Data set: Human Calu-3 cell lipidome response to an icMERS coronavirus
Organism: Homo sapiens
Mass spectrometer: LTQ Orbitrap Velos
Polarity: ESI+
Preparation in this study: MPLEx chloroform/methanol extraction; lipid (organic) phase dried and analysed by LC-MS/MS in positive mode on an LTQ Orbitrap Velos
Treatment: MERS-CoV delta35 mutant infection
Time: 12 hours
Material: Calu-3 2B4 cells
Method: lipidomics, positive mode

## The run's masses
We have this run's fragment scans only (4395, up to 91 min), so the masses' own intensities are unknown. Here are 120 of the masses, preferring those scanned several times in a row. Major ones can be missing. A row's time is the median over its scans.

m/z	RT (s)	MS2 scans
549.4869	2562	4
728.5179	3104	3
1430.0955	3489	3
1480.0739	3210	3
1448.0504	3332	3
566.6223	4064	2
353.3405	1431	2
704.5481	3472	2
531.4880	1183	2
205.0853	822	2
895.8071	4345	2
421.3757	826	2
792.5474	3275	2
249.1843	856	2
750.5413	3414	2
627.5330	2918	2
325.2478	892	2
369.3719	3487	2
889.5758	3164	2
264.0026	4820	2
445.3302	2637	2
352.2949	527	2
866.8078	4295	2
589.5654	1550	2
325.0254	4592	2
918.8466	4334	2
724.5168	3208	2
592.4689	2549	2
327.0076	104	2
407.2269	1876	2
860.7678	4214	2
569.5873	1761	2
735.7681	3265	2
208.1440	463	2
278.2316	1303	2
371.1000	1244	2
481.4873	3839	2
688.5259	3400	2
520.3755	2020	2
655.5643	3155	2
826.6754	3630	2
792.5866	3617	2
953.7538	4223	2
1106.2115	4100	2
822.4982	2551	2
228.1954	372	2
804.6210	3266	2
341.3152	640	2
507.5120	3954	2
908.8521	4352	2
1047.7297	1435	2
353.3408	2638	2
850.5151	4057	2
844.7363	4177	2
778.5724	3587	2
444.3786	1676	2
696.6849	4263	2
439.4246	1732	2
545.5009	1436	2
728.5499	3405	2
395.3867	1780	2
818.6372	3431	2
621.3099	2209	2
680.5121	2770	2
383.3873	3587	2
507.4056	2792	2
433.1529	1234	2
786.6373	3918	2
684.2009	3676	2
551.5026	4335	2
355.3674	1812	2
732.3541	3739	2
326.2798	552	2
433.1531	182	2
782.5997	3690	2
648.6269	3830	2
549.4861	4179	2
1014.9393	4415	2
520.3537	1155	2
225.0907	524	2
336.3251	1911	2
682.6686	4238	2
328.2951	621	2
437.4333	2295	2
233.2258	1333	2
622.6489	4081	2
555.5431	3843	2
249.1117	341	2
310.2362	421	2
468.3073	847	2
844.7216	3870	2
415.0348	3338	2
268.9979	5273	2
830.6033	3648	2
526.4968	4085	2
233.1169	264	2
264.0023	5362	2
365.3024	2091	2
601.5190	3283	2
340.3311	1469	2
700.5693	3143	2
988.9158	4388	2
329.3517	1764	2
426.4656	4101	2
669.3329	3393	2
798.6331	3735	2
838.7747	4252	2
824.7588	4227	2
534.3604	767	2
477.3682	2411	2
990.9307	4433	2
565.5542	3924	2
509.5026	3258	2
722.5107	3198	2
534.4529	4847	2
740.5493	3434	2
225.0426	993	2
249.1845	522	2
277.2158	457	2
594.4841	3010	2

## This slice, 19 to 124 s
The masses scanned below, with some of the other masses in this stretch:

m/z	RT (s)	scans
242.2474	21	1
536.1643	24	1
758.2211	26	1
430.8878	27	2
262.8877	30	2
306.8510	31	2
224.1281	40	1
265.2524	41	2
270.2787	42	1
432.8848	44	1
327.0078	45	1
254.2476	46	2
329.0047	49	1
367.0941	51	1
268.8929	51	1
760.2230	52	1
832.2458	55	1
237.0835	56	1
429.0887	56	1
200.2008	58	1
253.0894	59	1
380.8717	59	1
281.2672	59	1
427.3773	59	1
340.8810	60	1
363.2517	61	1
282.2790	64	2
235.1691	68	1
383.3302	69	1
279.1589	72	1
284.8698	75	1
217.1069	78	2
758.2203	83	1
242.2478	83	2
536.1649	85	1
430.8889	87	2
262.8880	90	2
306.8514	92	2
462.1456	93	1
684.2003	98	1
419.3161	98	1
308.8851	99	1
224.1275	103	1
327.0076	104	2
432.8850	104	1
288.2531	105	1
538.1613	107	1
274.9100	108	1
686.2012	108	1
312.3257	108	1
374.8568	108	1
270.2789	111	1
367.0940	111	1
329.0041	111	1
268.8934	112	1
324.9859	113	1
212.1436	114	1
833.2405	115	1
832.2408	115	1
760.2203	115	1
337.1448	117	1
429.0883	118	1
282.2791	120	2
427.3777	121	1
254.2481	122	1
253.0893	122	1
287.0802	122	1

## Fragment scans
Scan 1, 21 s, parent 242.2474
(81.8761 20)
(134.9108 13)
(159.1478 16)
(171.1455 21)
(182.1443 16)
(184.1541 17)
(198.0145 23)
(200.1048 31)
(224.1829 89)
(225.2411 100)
Best ion formula, uncertain: C15H32NO+. A better scan would help confirm this.

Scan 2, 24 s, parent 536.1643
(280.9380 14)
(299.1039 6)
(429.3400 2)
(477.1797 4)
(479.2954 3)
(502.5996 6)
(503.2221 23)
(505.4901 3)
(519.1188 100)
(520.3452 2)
Likely siloxane background ion. A better scan would help confirm this. (p = 0.93)

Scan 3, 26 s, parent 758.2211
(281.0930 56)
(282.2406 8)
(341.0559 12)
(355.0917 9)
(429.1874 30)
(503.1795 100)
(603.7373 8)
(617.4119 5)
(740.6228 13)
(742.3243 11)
Likely siloxane background ion. A better scan would help confirm this. (p = 0.93)

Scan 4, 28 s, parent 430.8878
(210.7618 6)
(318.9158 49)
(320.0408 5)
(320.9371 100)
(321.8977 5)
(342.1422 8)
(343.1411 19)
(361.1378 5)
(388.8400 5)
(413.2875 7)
Likely inorganic or metal-containing ion. A better scan would help confirm this. (p = 0.78)

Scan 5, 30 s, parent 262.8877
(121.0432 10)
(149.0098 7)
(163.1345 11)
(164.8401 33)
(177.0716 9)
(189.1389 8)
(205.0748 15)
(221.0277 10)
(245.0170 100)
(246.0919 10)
Likely inorganic or metal-containing ion. A better scan would help confirm this. (p = 0.78)

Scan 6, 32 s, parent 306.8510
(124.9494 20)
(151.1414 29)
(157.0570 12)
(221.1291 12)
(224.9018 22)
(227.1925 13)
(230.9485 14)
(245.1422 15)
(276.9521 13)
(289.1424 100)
Likely inorganic or metal-containing ion. A better scan would help confirm this. (p = 0.77)

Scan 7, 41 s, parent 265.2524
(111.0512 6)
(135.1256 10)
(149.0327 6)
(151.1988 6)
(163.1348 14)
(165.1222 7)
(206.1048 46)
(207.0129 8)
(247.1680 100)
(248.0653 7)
Best ion formula, uncertain: C18H33O+. A better scan would help confirm this. Much of the strong signal is not assigned to this ion.

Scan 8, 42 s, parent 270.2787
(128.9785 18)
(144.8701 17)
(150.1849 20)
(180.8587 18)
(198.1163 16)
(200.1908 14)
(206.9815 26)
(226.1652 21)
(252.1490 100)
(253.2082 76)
Best ion formula, uncertain: C17H36NO+. A better scan would help confirm this.

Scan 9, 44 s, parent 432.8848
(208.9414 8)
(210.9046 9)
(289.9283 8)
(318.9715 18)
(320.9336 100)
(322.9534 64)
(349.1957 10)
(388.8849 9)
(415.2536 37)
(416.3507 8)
Likely inorganic or metal-containing ion. A better scan would help confirm this. (p = 0.72)

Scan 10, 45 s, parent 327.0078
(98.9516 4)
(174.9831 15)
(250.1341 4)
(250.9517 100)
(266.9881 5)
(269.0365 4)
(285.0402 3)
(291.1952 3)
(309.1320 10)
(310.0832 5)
Best ion formula, uncertain: C9H19Cl3O4P+. A better scan would help confirm this. Much of the strong signal is not assigned to this ion.

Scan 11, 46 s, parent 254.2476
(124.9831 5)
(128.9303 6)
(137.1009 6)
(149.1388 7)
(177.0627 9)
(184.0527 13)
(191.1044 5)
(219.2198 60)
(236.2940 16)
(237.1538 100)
Composition C16H32NO+; not identified further. A better scan would help confirm this. Much of the strong signal is not assigned to this ion.

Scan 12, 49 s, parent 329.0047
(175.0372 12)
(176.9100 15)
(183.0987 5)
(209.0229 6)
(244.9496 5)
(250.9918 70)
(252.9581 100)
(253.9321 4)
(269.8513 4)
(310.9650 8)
Likely inorganic or metal-containing ion. A better scan would help confirm this. (p = 0.78)

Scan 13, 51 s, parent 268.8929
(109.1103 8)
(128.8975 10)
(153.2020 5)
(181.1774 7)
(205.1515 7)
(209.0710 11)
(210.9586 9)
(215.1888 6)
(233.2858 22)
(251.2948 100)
Likely inorganic or metal-containing ion. A better scan would help confirm this. (p = 0.78)

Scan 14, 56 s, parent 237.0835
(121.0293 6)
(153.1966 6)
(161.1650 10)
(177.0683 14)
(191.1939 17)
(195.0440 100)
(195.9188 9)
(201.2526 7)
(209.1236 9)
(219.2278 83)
Likely inorganic or metal-containing ion. A better scan would help confirm this. (p = 0.82)

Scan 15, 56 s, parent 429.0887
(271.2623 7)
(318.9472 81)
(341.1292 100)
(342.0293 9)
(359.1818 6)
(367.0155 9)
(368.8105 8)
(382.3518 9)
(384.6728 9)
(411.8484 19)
Likely siloxane background ion. A better scan would help confirm this. (p = 0.93)

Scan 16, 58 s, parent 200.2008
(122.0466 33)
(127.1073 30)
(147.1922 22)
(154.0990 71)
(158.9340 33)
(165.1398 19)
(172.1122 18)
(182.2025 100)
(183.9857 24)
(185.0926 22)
Best ion formula, uncertain: C12H26NO+. A better scan would help confirm this. Much of the strong signal is not assigned to this ion.

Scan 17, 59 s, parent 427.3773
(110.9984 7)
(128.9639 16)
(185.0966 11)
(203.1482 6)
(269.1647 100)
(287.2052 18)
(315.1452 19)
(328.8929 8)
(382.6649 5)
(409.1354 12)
Best ion formula, uncertain: C26H51O4+. A better scan would help confirm this. Much of the strong signal is not assigned to this ion.

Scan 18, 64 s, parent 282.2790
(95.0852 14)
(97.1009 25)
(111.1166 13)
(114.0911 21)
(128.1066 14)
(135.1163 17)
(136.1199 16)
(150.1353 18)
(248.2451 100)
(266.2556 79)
Composition C18H36NO+; not identified further. Much of the strong signal is not assigned to this ion.

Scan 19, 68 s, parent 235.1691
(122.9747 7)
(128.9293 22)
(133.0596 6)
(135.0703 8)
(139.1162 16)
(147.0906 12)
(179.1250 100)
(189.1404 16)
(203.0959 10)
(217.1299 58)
Best ion formula, uncertain: C15H23O2+. A better scan would help confirm this. Much of the strong signal is not assigned to this ion.

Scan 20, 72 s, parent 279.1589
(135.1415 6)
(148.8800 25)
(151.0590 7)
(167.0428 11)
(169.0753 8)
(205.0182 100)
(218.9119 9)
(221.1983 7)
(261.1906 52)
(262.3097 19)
Best ion formula, uncertain: C16H23O4+. A better scan would help confirm this. Much of the strong signal is not assigned to this ion.

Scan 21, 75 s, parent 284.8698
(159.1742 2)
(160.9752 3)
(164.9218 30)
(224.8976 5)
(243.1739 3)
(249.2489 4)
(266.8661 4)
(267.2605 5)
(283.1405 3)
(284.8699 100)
Likely inorganic or metal-containing ion. A better scan would help confirm this. (p = 0.78)

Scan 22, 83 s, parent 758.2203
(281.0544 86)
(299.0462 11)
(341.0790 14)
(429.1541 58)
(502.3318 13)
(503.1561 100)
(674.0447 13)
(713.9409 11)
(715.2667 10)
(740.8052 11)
Likely siloxane background ion. A better scan would help confirm this. (p = 0.93)

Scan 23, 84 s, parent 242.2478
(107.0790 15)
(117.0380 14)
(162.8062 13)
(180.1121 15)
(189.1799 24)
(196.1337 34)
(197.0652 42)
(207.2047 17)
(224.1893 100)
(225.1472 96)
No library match. No confident formula.

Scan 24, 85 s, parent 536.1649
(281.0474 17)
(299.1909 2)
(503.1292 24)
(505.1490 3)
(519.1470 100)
Likely siloxane background ion. A better scan would help confirm this. (p = 0.93)

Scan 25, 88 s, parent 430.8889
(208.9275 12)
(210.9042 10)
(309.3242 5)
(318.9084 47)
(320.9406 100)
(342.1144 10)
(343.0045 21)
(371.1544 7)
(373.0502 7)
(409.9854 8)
Likely inorganic or metal-containing ion. A better scan would help confirm this. (p = 0.77)

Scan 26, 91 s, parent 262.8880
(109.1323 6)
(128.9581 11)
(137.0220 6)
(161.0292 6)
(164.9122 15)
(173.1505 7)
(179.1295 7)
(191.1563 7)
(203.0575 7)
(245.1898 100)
Likely inorganic or metal-containing ion. A better scan would help confirm this. (p = 0.78)

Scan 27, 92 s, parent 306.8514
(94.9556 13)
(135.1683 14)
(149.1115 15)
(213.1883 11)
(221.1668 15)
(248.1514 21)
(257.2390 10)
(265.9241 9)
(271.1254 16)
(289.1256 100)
Likely inorganic or metal-containing ion. A better scan would help confirm this. (p = 0.78)

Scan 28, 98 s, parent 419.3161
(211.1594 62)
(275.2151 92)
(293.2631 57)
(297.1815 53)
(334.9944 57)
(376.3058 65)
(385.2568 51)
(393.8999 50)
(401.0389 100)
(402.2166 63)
Best ion formula, uncertain: C26H43O4+. A better scan would help confirm this. Much of the strong signal is not assigned to this ion.

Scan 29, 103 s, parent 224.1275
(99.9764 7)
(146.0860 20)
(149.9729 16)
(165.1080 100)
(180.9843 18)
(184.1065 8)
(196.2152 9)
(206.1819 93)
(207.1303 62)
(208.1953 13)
Best ion formula, uncertain: C12H18NO3+. Much of the strong signal is not assigned to this ion.

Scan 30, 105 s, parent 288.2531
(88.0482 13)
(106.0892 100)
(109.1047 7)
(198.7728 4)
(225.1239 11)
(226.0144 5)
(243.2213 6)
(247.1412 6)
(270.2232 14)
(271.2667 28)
Best ion formula, uncertain: C16H34NO3+. Much of the strong signal is not assigned to this ion.

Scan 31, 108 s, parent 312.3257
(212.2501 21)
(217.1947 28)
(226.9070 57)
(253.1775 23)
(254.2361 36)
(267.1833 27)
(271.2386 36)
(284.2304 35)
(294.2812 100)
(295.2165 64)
Composition C20H42NO+; not identified further. A better scan would help confirm this.

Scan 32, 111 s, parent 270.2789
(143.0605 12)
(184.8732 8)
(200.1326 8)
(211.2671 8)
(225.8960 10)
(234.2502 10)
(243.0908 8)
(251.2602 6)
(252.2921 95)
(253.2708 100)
Best ion formula, uncertain: C17H36NO+. A better scan would help confirm this.

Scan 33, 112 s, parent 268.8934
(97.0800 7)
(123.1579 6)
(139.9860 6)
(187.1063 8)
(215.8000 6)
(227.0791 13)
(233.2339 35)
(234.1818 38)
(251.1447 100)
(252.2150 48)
Likely inorganic or metal-containing ion. A better scan would help confirm this. (p = 0.76)

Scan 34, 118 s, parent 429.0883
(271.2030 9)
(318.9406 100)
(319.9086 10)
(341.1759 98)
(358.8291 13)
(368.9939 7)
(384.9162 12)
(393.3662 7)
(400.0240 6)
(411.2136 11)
Likely siloxane background ion. A better scan would help confirm this. (p = 0.93)

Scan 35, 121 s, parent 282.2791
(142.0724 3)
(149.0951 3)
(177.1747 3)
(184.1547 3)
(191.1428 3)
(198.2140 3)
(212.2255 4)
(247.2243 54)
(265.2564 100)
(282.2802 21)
Composition C18H36NO+; not identified further. A better scan would help confirm this.

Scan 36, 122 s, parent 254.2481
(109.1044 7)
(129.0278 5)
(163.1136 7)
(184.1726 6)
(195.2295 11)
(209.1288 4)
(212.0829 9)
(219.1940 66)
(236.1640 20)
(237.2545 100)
Composition C16H32NO+; not identified further. A better scan would help confirm this. Much of the strong signal is not assigned to this ion.

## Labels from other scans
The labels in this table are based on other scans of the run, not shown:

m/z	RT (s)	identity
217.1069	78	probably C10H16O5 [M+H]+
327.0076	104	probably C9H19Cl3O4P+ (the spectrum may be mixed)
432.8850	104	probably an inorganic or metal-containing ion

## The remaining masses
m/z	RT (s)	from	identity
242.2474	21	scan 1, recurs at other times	tentatively C15H32NO+ (perhaps background, or a peak's tail)
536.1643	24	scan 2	probably a siloxane background ion
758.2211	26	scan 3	probably a siloxane background ion
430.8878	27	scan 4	probably an inorganic or metal-containing ion
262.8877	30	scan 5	probably an inorganic or metal-containing ion
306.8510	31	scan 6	probably an inorganic or metal-containing ion
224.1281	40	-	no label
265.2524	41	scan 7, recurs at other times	tentatively C18H33O+ (the spectrum may be mixed) (perhaps background, or a peak's tail)
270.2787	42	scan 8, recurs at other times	tentatively C17H36NO+ (perhaps background, or a peak's tail)
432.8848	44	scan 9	probably an inorganic or metal-containing ion
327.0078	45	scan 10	tentatively C9H19Cl3O4P+ (the spectrum may be mixed)
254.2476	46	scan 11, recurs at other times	probably C16H32NO+ (the spectrum may be mixed) (perhaps background, or a peak's tail)
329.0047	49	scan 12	probably an inorganic or metal-containing ion
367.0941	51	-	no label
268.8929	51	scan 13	probably an inorganic or metal-containing ion
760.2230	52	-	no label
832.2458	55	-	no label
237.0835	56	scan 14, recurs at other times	probably an inorganic or metal-containing ion (perhaps background, or a peak's tail)
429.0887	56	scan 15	probably a siloxane background ion
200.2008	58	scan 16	tentatively C12H26NO+ (the spectrum may be mixed)
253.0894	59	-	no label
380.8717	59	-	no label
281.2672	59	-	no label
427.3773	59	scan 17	tentatively C26H51O4+ (the spectrum may be mixed)
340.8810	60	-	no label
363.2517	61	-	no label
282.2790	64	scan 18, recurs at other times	probably C18H36NO+ (the spectrum may be mixed) (perhaps background, or a peak's tail)
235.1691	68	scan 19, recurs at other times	tentatively C15H23O2+ (the spectrum may be mixed) (perhaps background, or a peak's tail)
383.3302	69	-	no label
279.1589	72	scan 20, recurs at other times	tentatively C16H23O4+ (the spectrum may be mixed) (perhaps background, or a peak's tail)
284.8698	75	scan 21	probably an inorganic or metal-containing ion
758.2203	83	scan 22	probably a siloxane background ion
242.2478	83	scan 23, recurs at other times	no label (perhaps background, or a peak's tail)
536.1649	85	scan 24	probably a siloxane background ion
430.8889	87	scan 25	probably an inorganic or metal-containing ion
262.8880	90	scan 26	probably an inorganic or metal-containing ion
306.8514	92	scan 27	probably an inorganic or metal-containing ion
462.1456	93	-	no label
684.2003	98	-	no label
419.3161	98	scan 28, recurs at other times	tentatively C26H43O4+ (the spectrum may be mixed) (perhaps background, or a peak's tail)
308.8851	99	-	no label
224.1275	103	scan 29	tentatively C12H18NO3+ (the spectrum may be mixed)
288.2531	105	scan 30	tentatively C16H34NO3+ (the spectrum may be mixed)
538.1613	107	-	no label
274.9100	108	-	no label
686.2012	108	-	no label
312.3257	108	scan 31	probably C20H42NO+
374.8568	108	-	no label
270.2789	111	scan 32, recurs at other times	tentatively C17H36NO+ (perhaps background, or a peak's tail)
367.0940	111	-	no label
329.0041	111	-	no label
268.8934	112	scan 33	probably an inorganic or metal-containing ion
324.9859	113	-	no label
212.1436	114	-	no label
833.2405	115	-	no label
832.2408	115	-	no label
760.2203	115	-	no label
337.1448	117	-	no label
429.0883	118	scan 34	probably a siloxane background ion
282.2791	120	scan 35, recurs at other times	probably C18H36NO+ (perhaps background, or a peak's tail)
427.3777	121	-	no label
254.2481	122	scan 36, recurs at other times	probably C16H32NO+ (the spectrum may be mixed) (perhaps background, or a peak's tail)
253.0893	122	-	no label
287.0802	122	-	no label